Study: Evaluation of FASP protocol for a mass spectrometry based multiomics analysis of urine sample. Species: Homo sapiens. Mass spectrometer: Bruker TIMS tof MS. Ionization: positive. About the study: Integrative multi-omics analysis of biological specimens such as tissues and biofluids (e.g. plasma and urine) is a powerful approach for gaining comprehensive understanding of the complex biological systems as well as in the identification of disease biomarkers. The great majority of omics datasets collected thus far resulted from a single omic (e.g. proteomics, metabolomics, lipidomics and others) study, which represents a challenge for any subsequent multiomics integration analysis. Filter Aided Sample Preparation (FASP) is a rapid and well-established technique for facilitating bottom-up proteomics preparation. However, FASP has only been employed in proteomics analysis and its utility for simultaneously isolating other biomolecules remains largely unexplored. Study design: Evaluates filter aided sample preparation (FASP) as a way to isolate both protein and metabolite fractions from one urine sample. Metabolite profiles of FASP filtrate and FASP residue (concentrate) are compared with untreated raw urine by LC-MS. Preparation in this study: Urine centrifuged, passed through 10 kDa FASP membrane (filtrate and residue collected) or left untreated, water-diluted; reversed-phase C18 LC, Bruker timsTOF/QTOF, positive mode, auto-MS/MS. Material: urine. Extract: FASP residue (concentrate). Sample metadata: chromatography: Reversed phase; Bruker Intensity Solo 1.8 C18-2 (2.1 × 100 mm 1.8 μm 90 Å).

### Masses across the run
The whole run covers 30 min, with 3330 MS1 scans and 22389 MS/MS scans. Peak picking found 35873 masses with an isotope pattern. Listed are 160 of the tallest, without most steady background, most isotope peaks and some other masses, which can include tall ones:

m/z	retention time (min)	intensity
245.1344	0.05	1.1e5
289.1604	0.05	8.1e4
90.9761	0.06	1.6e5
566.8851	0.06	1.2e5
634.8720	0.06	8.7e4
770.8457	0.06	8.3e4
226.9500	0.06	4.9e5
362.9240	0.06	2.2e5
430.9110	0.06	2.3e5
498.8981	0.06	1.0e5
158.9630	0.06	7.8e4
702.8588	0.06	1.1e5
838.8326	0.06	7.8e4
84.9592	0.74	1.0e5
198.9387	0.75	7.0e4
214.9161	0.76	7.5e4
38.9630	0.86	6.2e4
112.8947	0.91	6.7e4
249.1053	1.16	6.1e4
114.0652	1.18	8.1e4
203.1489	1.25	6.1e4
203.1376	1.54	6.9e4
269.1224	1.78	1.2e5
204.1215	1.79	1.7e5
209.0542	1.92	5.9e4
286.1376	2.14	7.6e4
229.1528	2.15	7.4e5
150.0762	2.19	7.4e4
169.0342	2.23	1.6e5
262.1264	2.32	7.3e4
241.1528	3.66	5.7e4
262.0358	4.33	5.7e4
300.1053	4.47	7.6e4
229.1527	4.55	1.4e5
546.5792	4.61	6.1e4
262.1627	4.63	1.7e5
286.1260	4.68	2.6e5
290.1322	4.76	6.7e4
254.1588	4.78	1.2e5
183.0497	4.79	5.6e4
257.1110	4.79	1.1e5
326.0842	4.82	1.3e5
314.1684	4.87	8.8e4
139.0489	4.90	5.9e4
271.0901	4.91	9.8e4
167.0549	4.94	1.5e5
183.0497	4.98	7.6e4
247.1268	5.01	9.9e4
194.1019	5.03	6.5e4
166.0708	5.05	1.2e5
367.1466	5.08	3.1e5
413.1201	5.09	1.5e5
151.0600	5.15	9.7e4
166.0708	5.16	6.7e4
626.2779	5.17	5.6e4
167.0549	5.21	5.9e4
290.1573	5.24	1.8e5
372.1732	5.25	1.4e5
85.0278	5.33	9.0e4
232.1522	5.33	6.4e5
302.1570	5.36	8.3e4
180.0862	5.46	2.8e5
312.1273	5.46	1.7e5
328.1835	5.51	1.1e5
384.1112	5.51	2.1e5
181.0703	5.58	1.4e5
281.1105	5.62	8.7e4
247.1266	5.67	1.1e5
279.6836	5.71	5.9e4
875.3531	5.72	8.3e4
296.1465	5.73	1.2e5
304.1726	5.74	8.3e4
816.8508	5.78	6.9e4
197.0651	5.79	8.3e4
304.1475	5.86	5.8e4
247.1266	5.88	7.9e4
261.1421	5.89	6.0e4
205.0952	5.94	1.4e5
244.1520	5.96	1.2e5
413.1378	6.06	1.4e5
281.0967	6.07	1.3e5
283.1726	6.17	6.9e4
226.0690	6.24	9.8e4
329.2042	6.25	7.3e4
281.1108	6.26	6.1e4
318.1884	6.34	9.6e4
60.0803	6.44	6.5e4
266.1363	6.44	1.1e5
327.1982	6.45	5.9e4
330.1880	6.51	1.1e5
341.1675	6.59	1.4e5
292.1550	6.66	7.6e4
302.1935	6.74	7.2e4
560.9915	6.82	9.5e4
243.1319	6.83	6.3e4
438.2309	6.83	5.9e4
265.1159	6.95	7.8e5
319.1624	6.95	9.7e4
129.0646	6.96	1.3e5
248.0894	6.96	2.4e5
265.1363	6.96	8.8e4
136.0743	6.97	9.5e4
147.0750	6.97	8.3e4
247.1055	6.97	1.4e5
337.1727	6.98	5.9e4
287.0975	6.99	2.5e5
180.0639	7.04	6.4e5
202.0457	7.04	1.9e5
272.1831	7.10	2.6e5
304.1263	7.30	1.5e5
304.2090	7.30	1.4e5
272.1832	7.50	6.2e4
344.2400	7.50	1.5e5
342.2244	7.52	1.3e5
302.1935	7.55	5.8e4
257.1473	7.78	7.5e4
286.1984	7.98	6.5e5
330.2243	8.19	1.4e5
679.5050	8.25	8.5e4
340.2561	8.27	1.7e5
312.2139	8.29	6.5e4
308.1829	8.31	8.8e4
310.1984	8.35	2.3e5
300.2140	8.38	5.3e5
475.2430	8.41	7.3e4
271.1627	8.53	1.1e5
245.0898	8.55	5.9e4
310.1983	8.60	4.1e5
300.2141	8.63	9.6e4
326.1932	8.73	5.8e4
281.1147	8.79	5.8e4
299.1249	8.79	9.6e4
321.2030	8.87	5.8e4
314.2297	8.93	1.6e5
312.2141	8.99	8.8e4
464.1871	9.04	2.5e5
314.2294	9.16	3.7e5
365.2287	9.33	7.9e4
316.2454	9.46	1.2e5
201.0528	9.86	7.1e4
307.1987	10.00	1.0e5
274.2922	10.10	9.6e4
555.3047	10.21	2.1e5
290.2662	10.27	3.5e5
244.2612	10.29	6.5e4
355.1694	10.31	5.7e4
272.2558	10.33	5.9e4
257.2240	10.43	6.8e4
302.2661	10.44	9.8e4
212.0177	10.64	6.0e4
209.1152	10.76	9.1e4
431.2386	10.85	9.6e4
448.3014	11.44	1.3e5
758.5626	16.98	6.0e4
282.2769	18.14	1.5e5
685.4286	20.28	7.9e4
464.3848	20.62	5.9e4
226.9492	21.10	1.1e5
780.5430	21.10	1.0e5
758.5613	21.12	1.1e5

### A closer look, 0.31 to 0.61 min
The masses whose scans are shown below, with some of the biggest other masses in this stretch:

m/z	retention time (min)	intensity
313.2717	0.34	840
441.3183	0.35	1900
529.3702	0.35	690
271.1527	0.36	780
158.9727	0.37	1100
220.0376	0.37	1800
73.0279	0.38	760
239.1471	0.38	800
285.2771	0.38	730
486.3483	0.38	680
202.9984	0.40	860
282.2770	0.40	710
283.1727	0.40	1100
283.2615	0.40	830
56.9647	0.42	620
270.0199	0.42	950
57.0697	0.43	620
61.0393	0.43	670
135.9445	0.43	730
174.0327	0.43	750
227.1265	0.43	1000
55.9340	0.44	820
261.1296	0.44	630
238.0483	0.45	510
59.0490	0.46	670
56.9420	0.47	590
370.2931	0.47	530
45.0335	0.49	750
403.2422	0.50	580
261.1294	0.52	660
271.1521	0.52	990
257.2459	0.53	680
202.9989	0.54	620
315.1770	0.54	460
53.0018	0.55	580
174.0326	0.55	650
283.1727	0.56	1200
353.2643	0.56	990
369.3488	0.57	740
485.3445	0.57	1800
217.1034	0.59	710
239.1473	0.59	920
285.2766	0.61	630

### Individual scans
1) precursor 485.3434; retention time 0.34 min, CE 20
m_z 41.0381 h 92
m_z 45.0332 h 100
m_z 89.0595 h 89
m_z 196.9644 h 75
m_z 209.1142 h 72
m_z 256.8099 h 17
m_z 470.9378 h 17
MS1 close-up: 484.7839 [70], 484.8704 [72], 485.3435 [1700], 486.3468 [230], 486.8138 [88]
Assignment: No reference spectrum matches. Formula: undetermined. Fragments with one fitting formula: 89.0595 C4H9O2+, 45.0332 C2H5O+, 41.0381 C3H5+.

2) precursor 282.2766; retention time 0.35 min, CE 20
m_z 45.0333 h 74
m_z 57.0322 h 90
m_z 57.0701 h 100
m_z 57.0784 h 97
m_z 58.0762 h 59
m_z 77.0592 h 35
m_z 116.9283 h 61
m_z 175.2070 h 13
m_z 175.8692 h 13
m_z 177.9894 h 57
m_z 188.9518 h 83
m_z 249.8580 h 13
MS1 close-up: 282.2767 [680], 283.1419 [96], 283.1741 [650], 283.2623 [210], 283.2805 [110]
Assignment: Best ion formula, uncertain: C18H36NO+. Much of the strong signal is not assigned to this ion.

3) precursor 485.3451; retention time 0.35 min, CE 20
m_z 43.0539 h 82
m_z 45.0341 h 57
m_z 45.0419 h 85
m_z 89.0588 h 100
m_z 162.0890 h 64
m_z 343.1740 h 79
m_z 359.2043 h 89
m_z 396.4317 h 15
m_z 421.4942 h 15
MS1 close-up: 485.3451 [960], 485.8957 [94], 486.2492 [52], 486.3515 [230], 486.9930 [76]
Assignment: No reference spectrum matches. Formula: undetermined. Fragments with one fitting formula: 89.0588 C4H9O2+, 43.0539 C3H7+.

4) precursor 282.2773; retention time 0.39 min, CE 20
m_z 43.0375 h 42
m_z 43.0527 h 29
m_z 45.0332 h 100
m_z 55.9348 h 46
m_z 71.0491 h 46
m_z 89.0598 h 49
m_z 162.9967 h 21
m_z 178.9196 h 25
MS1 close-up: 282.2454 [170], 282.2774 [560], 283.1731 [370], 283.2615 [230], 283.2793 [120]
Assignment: Best ion formula, uncertain: C18H36NO+. This scan alone may not settle the call. Much of the strong signal is not assigned to this ion.

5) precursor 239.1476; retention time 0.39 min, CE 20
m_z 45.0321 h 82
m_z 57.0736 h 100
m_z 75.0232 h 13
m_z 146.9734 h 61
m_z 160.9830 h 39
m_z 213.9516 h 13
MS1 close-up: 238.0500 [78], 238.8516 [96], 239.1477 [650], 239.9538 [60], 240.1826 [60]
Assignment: The ion is C10H23O6+. This scan alone may not settle the call. Much of the strong signal is not assigned to this ion.

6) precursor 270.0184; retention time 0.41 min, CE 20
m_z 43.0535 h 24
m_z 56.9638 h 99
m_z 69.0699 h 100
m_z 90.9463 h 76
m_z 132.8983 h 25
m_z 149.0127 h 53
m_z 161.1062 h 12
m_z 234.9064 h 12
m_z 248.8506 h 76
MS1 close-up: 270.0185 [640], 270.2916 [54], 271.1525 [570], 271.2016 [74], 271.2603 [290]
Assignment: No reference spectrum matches. Formula: undetermined. Fragments with one fitting formula: 69.0699 C5H9+, 43.0535 C3H7+.

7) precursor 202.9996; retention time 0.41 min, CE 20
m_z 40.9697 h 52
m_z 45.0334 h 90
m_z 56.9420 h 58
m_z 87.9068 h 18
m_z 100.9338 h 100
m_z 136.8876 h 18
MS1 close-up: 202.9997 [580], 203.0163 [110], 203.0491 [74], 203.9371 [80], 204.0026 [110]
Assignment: Reads as inorganic or metal-containing ion.

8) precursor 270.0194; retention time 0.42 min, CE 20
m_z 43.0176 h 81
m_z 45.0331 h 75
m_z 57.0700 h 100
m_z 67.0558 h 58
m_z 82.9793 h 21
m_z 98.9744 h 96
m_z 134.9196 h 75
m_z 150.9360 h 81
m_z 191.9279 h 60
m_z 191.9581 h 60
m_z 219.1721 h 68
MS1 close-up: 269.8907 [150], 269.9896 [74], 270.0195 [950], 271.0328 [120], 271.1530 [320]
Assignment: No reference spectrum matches. Formula: undetermined. Fragments with one fitting formula: 57.0700 C4H9+, 45.0331 C2H5O+, 43.0176 C2H3O+.

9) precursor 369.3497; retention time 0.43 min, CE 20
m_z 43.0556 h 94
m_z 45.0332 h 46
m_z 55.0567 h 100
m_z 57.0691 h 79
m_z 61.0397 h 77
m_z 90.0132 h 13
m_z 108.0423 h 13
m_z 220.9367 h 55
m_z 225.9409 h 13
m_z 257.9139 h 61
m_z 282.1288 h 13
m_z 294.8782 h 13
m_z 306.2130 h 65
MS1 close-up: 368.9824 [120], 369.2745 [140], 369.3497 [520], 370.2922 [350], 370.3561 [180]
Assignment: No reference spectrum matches. Formula: undetermined. Fragments with one fitting formula: 57.0691 C4H9+, 45.0332 C2H5O+. The spectrum may be mixed.

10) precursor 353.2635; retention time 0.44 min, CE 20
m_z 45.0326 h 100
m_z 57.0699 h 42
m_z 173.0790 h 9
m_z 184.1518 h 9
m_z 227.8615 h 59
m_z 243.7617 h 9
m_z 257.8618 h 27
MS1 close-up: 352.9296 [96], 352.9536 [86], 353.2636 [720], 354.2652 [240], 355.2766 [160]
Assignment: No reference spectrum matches. Formula: undetermined. Fragments with one fitting formula: 57.0699 C4H9+, 45.0326 C2H5O+.

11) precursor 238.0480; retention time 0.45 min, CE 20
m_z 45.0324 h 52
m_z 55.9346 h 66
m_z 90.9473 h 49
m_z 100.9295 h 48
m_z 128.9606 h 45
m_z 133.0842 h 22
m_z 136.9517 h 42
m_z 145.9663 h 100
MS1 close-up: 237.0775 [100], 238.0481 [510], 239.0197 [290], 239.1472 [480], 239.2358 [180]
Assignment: Reads as inorganic or metal-containing ion.

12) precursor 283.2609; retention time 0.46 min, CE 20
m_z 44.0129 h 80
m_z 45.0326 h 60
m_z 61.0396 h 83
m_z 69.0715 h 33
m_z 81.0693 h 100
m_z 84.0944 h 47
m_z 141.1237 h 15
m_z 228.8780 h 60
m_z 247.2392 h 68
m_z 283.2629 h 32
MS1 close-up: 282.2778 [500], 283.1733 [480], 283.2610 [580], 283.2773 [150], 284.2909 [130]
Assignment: Best ion formula, uncertain: C18H35O2+. The spectrum may be mixed.

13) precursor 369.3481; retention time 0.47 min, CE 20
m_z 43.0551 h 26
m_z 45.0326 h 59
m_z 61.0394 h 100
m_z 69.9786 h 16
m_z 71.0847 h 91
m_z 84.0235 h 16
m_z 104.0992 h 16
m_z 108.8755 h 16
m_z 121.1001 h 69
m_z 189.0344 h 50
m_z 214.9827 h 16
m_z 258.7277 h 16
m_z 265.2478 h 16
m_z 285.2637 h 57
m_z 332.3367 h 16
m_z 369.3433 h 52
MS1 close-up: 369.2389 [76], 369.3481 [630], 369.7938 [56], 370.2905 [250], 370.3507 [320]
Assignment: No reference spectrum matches. Formula: undetermined. Fragments with one fitting formula: 121.1001 C9H13+, 71.0847 C5H11+, 45.0326 C2H5O+.

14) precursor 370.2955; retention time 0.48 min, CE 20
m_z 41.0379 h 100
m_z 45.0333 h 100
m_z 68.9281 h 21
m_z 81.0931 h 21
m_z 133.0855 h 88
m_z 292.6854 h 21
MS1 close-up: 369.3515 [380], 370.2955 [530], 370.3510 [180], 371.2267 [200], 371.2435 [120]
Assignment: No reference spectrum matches. Formula: undetermined. Fragments with one fitting formula: 45.0333 C2H5O+, 41.0379 C3H5+.

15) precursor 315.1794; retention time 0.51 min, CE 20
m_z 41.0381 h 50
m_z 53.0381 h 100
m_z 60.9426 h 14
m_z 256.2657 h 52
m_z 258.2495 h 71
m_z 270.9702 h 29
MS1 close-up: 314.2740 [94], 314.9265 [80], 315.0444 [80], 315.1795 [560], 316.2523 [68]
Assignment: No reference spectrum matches. Formula: undetermined. Fragments with one fitting formula: 53.0381 C4H5+, 41.0381 C3H5+.

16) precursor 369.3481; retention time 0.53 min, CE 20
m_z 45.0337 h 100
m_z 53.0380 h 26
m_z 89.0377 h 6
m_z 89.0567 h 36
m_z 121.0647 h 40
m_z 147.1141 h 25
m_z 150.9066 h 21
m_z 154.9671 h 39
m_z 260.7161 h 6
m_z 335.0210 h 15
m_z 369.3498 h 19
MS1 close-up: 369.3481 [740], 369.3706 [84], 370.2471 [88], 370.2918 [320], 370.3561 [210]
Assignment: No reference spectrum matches. Formula: undetermined. Fragments with one fitting formula: 89.0377 C7H5+, 53.0380 C4H5+.

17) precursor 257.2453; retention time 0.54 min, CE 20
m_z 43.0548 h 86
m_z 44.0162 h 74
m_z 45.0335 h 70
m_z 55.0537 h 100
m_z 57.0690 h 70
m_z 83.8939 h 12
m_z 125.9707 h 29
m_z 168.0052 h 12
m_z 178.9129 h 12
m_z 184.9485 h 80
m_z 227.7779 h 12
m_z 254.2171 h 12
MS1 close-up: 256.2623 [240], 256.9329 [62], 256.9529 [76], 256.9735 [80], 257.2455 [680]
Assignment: The ion is C16H33O2+.
Annotated peaks:
  43.0548: C3H7+
  45.0335: C2H5O+
  55.0537: C4H7+
  57.0690: C4H9+

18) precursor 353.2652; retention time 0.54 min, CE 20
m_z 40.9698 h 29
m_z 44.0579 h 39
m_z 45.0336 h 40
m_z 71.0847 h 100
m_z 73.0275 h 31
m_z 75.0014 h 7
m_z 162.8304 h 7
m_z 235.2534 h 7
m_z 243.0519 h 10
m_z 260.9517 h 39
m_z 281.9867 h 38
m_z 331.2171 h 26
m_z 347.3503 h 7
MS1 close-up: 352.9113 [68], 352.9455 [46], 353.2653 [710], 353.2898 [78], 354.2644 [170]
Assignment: Best ion formula, uncertain: C21H37O4+.
Annotated peaks:
  45.0336: C2H5O+
  71.0847: C5H11+
  73.0275: C3H5O2+

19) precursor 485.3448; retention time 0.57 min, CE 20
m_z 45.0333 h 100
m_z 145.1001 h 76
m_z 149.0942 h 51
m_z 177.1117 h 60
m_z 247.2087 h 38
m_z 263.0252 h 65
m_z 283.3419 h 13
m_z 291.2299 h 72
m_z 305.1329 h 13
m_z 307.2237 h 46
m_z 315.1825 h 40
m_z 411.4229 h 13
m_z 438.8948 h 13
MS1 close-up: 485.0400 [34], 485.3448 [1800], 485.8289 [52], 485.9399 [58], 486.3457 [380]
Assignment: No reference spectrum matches. Formula: undetermined. Fragments with one fitting formula: 145.1001 C11H13+, 45.0333 C2H5O+.

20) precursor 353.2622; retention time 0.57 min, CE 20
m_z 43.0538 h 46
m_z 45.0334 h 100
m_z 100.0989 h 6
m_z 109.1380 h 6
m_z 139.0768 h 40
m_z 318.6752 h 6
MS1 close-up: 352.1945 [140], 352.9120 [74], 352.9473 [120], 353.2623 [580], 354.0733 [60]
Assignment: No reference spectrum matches. Formula: undetermined. Fragments with one fitting formula: 45.0334 C2H5O+, 43.0538 C3H7+.

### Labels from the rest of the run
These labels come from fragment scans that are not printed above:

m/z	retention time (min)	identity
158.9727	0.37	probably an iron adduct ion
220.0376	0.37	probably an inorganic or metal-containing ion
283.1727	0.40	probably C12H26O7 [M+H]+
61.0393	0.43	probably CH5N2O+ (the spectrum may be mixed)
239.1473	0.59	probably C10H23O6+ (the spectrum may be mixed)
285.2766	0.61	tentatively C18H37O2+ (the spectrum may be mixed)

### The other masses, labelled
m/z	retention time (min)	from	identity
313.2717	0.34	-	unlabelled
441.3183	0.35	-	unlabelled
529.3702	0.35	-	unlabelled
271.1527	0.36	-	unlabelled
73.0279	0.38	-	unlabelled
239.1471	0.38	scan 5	probably C10H23O6+ (the spectrum may be mixed)
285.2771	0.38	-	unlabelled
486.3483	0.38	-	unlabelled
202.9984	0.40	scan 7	probably an inorganic or metal-containing ion
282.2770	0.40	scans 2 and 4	tentatively C18H36NO+ (the spectrum may be mixed)
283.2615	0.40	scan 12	tentatively C18H35O2+ (the spectrum may be mixed)
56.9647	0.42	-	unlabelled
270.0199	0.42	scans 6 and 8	unlabelled
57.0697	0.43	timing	probably an in-source fragment of the molecule that gives 282.2770 (tentatively C18H36NO+)
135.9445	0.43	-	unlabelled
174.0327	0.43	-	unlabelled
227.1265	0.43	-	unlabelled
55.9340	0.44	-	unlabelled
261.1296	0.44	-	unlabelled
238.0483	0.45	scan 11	probably an inorganic or metal-containing ion
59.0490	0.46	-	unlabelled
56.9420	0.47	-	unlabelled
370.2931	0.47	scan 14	unlabelled
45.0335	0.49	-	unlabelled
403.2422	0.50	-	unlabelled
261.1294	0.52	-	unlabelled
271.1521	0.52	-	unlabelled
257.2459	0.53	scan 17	C16H33O2+
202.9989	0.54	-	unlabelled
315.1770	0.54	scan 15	unlabelled
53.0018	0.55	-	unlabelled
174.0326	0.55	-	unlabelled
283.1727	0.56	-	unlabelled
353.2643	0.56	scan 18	tentatively C21H37O4+
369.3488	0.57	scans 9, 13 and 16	unlabelled
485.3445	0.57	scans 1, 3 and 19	unlabelled
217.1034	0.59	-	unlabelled